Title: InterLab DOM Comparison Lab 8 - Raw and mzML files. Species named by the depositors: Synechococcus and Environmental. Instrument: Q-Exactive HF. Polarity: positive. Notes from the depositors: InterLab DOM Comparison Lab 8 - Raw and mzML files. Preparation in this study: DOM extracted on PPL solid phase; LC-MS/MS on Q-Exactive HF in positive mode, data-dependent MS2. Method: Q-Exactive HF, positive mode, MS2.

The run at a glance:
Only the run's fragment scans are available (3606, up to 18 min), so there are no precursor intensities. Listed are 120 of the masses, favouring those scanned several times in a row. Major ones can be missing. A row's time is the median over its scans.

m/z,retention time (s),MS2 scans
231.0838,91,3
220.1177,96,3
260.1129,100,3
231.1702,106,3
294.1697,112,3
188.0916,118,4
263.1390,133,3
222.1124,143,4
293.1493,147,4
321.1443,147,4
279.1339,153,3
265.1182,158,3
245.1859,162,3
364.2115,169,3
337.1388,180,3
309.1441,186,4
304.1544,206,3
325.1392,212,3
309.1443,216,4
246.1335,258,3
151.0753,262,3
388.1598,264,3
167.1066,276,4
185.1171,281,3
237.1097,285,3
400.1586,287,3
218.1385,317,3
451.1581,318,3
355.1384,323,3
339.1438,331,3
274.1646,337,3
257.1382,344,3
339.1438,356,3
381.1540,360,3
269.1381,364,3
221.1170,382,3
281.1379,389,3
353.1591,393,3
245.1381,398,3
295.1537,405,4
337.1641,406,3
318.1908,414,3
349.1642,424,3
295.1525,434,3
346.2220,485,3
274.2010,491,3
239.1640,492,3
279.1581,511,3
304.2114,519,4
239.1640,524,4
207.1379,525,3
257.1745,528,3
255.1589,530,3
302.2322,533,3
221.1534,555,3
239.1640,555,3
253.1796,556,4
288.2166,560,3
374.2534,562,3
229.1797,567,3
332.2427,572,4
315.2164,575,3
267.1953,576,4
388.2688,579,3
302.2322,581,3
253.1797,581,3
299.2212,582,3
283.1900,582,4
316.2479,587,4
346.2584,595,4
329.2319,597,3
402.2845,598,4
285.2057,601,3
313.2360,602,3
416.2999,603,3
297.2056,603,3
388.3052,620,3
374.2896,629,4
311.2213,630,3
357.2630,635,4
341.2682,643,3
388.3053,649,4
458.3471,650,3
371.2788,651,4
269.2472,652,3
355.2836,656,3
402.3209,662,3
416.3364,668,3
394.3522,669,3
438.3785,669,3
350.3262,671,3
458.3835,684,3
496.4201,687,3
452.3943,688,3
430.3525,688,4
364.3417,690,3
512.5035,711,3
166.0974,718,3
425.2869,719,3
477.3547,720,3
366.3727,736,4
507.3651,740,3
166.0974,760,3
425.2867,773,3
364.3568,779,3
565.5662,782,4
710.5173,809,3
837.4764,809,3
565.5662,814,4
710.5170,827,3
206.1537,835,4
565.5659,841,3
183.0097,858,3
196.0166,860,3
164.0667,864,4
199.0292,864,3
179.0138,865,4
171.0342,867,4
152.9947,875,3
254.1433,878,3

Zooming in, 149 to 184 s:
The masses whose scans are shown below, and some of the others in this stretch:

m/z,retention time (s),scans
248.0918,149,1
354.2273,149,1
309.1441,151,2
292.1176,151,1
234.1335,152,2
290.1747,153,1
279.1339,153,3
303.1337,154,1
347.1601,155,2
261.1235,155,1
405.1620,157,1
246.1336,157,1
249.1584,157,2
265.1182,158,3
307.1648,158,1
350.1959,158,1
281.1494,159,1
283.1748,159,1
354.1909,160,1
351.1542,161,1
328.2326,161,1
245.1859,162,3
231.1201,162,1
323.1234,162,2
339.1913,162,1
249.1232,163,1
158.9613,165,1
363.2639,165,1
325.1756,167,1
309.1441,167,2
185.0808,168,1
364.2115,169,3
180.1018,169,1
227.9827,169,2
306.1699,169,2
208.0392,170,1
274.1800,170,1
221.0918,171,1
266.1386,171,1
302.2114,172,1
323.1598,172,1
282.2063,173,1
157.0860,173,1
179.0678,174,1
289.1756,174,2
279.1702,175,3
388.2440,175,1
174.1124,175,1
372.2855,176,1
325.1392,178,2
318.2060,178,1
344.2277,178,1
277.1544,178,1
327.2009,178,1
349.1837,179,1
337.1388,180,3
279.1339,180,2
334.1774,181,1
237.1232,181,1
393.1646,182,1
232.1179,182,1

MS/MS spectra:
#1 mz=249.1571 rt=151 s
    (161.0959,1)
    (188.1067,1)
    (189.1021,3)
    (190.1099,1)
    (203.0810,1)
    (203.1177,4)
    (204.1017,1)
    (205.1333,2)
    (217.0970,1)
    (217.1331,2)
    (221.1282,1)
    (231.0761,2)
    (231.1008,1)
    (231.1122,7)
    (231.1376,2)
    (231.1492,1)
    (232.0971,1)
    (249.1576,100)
The ion is C12H22N2NaO2+. This ion alone may not settle the call.

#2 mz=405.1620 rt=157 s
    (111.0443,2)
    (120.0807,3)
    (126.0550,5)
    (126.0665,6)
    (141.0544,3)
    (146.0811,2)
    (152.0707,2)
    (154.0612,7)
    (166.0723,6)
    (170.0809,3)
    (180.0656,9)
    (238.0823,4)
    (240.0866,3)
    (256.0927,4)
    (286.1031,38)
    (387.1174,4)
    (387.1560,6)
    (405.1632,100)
By mass alone: 166.0723 C6H8N5O+, 154.0612 C6H8N3O2+, 152.0707 C8H10NO2+, 146.0811 C6H12NO3+, 126.0665 C5H8N3O+, 126.0550 C6H8NO2+, 120.0807 C8H10N+, 111.0443 C6H7O2+.

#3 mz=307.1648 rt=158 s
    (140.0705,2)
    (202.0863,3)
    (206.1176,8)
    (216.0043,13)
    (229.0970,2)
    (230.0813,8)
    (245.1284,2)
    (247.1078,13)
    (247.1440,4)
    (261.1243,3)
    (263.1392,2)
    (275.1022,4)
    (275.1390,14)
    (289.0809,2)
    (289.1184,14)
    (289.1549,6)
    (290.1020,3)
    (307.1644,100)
Best ion formula, uncertain: C16H23N2O4+. Confidence 0.74.
Peak assignments:
m/z 140.0705 C7H10NO2+
m/z 202.0863 C12H12NO2+
m/z 206.1176 C12H16NO2+
m/z 229.0970 C13H13N2O2+
m/z 230.0813 C13H12NO3+
m/z 245.1284 C14H17N2O2+
m/z 247.1078 C13H15N2O3+
m/z 247.1440 C14H19N2O2+
m/z 261.1243 C14H17N2O3+
m/z 263.1392 C14H19N2O3+
m/z 275.1390 C15H19N2O3+
m/z 289.1549 C16H21N2O3+
m/z 307.1644 precursor

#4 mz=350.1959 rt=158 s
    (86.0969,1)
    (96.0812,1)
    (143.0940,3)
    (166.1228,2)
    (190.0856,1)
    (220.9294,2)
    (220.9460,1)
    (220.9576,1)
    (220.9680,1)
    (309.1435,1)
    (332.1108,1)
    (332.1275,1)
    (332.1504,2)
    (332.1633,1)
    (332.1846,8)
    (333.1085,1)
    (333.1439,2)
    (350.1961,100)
Best ion formula, uncertain: C19H28NO5+.

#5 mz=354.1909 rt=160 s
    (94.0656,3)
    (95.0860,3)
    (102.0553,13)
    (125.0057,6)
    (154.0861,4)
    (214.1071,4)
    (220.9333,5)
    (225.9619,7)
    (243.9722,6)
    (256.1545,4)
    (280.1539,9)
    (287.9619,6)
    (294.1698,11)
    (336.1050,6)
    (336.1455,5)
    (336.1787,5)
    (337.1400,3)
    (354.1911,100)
Best ion formula, uncertain: C18H28NO6+.

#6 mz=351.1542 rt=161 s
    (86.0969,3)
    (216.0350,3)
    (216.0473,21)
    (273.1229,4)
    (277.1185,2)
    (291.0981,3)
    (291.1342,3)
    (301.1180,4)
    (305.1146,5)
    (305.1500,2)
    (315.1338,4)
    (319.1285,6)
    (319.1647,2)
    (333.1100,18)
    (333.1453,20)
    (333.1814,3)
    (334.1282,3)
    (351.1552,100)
Best ion formula, uncertain: C17H23N2O6+. This scan alone may not settle the call. Confidence 0.71.
Peak assignments:
m/z 86.0969 C5H12N+
m/z 277.1185 C14H17N2O4+
m/z 291.0981 C14H15N2O5+
m/z 291.1342 C15H19N2O4+
m/z 301.1180 C16H17N2O4+
m/z 305.1146 C15H17N2O5+
m/z 305.1500 C16H21N2O4+
m/z 315.1338 C17H19N2O4+
m/z 319.1285 C16H19N2O5+
m/z 333.1453 C17H21N2O5+
m/z 334.1282 C17H20NO6+
m/z 351.1552 precursor

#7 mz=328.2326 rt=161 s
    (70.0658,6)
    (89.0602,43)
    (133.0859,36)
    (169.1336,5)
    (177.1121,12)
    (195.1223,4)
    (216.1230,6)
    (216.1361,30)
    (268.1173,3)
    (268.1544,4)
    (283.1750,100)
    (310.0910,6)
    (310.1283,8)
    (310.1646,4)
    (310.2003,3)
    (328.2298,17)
Tentatively CCOCCOCCOCCOCCOCCOCCO (C14H30O7, [M+NH4]+). Confidence 0.58. Class: Organooxygen compounds.
Chance of each structure for C14H30O7 [M+NH4]+:
CCOCCOCCOCCOCCOCCOCCO 58%
none of these 42%
Peak assignments:
m/z 89.0602 C4H9O2+
m/z 133.0859 C6H13O3+
m/z 177.1121 C8H17O4+
m/z 283.1750 C12H27O7+
m/z 328.2298 precursor

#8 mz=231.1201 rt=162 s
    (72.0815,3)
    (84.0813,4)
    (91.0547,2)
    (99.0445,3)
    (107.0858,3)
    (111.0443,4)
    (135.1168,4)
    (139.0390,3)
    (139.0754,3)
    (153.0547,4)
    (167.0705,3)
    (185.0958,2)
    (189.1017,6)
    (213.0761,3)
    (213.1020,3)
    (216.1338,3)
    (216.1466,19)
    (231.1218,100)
By mass alone: 107.0858 C8H11+, 91.0547 C7H7+, 84.0813 C5H10N+. Often a marker: 84.0813 (lysine or pipecolate immonium); isomers are possible.

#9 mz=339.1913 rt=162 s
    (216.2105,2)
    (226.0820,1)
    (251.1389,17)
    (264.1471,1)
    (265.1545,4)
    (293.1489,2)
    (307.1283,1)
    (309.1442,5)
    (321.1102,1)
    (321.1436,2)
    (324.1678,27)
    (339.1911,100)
Best ion formula, uncertain: C17H27N2O5+. Confidence 0.79.
Peak assignments:
m/z 251.1389 C13H19N2O3+
m/z 265.1545 C14H21N2O3+
m/z 309.1442 C15H21N2O5+
m/z 324.1678 C16H24N2O5+•
m/z 339.1911 precursor

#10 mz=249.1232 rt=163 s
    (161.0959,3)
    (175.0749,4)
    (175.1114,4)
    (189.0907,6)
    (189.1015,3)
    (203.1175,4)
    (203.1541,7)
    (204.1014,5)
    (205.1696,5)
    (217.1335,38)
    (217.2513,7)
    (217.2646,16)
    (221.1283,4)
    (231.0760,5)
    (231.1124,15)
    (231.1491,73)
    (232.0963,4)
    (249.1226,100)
Best ion formula, uncertain: C13H17N2O3+.

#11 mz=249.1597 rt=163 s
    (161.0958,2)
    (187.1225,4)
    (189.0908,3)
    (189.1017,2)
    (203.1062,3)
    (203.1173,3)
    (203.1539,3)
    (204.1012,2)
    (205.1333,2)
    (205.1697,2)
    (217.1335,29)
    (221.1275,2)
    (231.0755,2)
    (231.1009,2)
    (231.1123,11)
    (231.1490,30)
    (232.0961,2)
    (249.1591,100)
Likely formula C14H20N2O2 ([M+H]+, ion C14H21N2O2+). Confidence 0.84.
Peak assignments:
m/z 161.0958 C11H13O+
m/z 187.1225 C12H15N2+
m/z 189.0908 C12H13O2+
m/z 189.1017 C11H13N2O+
m/z 203.1062 C13H15O2+
m/z 203.1173 C12H15N2O+
m/z 203.1539 C13H19N2+
m/z 205.1333 C12H17N2O+
m/z 205.1697 C13H21N2+
m/z 217.1335 C13H17N2O+
m/z 231.1490 C14H19N2O+
m/z 249.1591 precursor

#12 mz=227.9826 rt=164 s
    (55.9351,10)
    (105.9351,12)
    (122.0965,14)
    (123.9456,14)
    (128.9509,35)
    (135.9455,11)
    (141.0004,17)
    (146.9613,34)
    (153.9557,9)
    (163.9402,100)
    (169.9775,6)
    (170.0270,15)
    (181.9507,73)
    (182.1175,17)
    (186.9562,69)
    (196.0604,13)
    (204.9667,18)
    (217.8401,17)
Likely inorganic or metal-containing ion. Confidence 0.80.

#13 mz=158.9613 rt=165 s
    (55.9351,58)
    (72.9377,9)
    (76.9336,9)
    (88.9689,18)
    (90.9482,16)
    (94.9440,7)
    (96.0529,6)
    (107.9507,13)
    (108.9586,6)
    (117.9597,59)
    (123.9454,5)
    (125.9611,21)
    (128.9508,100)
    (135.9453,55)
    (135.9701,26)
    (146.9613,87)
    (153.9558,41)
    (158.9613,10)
Likely salt cluster ion. Confidence 0.80.

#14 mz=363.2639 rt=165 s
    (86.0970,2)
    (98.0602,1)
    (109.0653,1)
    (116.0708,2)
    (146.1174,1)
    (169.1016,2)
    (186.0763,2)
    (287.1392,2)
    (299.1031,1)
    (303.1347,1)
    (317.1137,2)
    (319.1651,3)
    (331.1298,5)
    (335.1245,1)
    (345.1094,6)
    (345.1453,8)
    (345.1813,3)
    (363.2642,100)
By mass alone: 146.1174 C7H16NO2+, 116.0708 C5H10NO2+, 109.0653 C7H9O+, 98.0602 C5H8NO+, 86.0970 C5H12N+. Often a marker: 86.0970 (leucine or isoleucine immonium); isomers are possible.

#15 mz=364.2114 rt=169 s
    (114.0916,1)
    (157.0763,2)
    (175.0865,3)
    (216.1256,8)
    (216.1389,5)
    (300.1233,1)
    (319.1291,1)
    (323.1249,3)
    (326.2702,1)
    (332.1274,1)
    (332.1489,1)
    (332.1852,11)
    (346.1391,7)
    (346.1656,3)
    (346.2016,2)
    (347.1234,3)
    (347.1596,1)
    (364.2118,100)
Best ion formula, uncertain: C20H30NO5+.

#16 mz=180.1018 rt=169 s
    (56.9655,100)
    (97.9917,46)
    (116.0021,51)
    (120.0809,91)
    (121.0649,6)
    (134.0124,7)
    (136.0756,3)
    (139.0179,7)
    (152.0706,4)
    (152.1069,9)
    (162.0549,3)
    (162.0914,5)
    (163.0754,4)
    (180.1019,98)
Likely formula C10H13NO2 ([M+H]+, ion C10H14NO2+).

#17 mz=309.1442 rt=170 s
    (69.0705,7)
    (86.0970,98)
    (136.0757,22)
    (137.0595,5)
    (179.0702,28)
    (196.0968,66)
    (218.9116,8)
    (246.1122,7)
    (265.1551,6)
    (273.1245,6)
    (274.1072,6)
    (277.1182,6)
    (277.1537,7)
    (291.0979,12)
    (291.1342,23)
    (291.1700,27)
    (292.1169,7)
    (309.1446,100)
Likely formula C15H20N2O5 ([M+H]+, ion C15H21N2O5+). Confidence 0.82. Class: Carboxylic acids and derivatives.
Peak assignments:
m/z 69.0705 C5H9+
m/z 86.0970 C5H12N+
m/z 136.0757 C8H10NO+
m/z 137.0595 C8H9O2+
m/z 179.0702 C10H11O3+
m/z 196.0968 C10H14NO3+
m/z 246.1122 C14H16NO3+
m/z 265.1551 C14H21N2O3+
m/z 273.1245 C15H17N2O3+
m/z 274.1072 C15H16NO4+
m/z 277.1182 C14H17N2O4+
m/z 291.1342 C15H19N2O4+
m/z 309.1446 precursor

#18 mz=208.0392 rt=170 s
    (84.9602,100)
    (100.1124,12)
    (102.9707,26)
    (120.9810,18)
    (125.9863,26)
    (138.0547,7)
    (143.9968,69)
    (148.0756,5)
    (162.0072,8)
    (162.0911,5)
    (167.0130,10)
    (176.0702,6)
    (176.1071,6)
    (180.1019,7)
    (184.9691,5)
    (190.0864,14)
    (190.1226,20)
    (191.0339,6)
Likely inorganic or metal-containing ion. Confidence 0.80.

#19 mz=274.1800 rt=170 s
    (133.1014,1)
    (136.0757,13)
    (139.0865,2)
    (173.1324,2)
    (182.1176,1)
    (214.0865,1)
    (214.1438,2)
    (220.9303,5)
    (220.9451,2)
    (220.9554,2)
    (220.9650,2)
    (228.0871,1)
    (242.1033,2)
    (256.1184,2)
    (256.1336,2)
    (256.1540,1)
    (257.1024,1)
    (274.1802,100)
The ion is C17H24NO2+. This scan alone may not settle the call.

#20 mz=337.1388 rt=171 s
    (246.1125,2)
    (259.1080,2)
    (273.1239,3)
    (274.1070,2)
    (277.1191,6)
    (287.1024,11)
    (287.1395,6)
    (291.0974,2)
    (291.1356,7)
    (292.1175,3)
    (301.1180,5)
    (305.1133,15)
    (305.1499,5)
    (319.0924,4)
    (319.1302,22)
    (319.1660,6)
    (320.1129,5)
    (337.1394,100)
Best ion formula, uncertain: C16H21N2O6+. Confidence 0.81.
Peak assignments:
m/z 246.1125 C14H16NO3+
m/z 259.1080 C14H15N2O3+
m/z 273.1239 C15H17N2O3+
m/z 274.1070 C15H16NO4+
m/z 277.1191 C14H17N2O4+
m/z 287.1024 C15H15N2O4+
m/z 291.0974 C14H15N2O5+
m/z 301.1180 C16H17N2O4+
m/z 305.1133 C15H17N2O5+
m/z 319.1302 C16H19N2O5+
m/z 320.1129 C16H18NO6+
m/z 337.1394 precursor

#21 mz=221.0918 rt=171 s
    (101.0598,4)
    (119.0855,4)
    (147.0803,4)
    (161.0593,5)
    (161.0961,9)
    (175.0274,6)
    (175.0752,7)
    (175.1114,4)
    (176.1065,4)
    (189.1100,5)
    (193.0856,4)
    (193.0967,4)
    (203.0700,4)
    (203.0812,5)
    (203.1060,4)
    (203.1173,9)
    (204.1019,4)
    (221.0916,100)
The ion is C11H13N2O3+.

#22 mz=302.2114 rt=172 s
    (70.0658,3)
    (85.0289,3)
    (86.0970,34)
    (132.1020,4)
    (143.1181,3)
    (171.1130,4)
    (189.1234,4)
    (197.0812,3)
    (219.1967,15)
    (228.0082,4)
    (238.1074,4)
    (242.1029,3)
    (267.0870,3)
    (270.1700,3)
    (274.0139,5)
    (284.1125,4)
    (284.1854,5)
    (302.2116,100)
Best ion formula, uncertain: C19H28NO2+.

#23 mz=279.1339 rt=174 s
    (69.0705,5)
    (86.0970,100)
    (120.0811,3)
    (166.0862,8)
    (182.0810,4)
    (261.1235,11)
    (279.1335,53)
The ion is C14H19N2O4+. Confidence 0.94. Class: Carboxylic acids and derivatives.
Peak assignments:
m/z 69.0705 C5H9+
m/z 86.0970 C5H12N+
m/z 166.0862 C9H12NO2+
m/z 261.1235 C14H17N2O3+
m/z 279.1335 precursor

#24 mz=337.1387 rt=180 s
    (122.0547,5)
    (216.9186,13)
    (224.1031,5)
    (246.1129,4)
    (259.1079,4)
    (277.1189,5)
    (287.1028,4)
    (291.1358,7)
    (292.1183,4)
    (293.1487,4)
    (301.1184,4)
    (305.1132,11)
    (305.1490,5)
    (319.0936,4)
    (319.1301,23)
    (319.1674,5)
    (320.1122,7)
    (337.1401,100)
Best ion formula, uncertain: C16H21N2O6+. Confidence 0.81.
Peak assignments:
m/z 246.1129 C14H16NO3+
m/z 259.1079 C14H15N2O3+
m/z 277.1189 C14H17N2O4+
m/z 287.1028 C15H15N2O4+
m/z 292.1183 C15H18NO5+
m/z 301.1184 C16H17N2O4+
m/z 305.1132 C15H17N2O5+
m/z 319.1301 C16H19N2O5+
m/z 337.1401 precursor

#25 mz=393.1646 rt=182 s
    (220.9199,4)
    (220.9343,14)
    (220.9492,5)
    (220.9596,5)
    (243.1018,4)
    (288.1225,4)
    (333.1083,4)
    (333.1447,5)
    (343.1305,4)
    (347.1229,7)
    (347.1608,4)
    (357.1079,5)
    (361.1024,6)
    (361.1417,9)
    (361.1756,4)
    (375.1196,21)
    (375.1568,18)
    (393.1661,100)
Precursor loses CH2O2 to 347.1608, C2H6O to 347.1229, C2H4O2 to 333.1447.

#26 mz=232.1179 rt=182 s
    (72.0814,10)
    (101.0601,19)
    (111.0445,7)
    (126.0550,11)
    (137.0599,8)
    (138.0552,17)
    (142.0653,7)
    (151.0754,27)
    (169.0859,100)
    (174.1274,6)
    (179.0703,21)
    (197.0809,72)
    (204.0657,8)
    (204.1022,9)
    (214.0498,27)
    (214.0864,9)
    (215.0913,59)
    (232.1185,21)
The ion is C10H18NO5+. Confidence 1.00.
Peak assignments:
m/z 72.0814 C4H10N+
m/z 101.0601 C5H9O2+
m/z 111.0445 C6H7O2+
m/z 126.0550 C6H8NO2+
m/z 137.0599 C8H9O2+
m/z 138.0552 C7H8NO2+
m/z 142.0653 C10H8N+
m/z 151.0754 C9H11O2+
m/z 169.0859 C9H13O3+
m/z 179.0703 C10H11O3+
m/z 197.0809 C10H13O4+
m/z 215.0913 C10H15O5+
m/z 232.1185 precursor

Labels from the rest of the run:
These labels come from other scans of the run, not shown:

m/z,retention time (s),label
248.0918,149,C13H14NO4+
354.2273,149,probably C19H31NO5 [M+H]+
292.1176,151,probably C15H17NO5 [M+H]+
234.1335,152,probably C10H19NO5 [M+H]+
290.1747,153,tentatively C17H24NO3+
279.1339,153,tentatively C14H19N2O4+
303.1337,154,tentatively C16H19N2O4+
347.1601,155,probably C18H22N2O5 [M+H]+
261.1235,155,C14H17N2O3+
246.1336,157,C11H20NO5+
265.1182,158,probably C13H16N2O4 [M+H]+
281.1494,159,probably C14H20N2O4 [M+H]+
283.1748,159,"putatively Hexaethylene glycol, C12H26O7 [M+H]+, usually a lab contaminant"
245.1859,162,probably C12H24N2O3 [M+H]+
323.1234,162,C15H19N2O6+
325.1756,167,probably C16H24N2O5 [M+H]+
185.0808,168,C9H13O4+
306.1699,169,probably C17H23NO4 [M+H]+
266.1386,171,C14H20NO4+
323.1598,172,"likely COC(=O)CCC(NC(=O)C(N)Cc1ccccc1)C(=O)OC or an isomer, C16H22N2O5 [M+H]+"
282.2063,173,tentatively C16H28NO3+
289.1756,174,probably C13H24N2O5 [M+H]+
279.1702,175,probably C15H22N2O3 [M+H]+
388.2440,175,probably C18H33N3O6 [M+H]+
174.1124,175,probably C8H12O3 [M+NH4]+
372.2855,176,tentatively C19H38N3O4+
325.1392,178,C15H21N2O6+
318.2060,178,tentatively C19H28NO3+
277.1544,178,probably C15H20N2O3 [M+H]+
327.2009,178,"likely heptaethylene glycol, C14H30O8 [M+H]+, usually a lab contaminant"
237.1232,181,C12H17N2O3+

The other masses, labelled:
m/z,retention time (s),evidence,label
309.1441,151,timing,probably [M+NH4]+ of the molecule that gives 292.1176 (C15H17NO5)
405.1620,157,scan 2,unassigned
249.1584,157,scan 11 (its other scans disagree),probably C14H20N2O2 [M+H]+
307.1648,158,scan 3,tentatively C16H23N2O4+
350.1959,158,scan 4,tentatively C19H28NO5+
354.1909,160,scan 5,tentatively C18H28NO6+
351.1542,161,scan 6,tentatively C17H23N2O6+
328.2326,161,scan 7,"tentatively CCOCCOCCOCCOCCOCCOCCO, C14H30O7 [M+NH4]+, usually a lab contaminant"
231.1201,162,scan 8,unassigned
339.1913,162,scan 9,tentatively C17H27N2O5+
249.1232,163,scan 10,tentatively C13H17N2O3+
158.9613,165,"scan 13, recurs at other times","probably a salt cluster ion (perhaps background, or a peak's tail)"
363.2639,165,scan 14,unassigned
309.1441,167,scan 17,probably C15H20N2O5 [M+H]+
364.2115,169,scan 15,tentatively C20H30NO5+
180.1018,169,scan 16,probably C10H13NO2 [M+H]+
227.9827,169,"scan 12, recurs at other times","probably an inorganic or metal-containing ion (perhaps background, or a peak's tail)"
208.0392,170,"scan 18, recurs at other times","probably an inorganic or metal-containing ion (perhaps background, or a peak's tail)"
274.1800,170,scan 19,probably C17H24NO2+
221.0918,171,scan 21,probably C11H13N2O3+
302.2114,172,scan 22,tentatively C19H28NO2+
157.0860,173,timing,probably [M+H]+ of the molecule that gives 174.1124 (C8H12O3)
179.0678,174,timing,probably [M+Na]+ of the molecule that gives 174.1124 (C8H12O3)
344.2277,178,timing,"probably [M+NH4]+ of the molecule that gives 327.2009 (likely heptaethylene glycol), usually a lab contaminant"
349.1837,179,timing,"probably [M+Na]+ of the molecule that gives 327.2009 (likely heptaethylene glycol), usually a lab contaminant"
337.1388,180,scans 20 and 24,tentatively C16H21N2O6+
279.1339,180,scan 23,C14H19N2O4+
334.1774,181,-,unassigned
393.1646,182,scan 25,unassigned
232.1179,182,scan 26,C10H18NO5+

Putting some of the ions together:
- At 151 s, 2 masses probably come from one molecule, C15H17NO5: 292.1176 [M+H]+ and 309.1441 [M+NH4]+.
- At 175 s, 3 masses probably come from one molecule, C8H12O3: 174.1124 [M+NH4]+, 157.0860 [M+H]+ and 179.0678 [M+Na]+.
- At 178 s, 3 masses probably come from one molecule, likely heptaethylene glycol (C14H30O8), usually a lab contaminant: 327.2009 [M+H]+, 349.1837 [M+Na]+ and 344.2277 [M+NH4]+.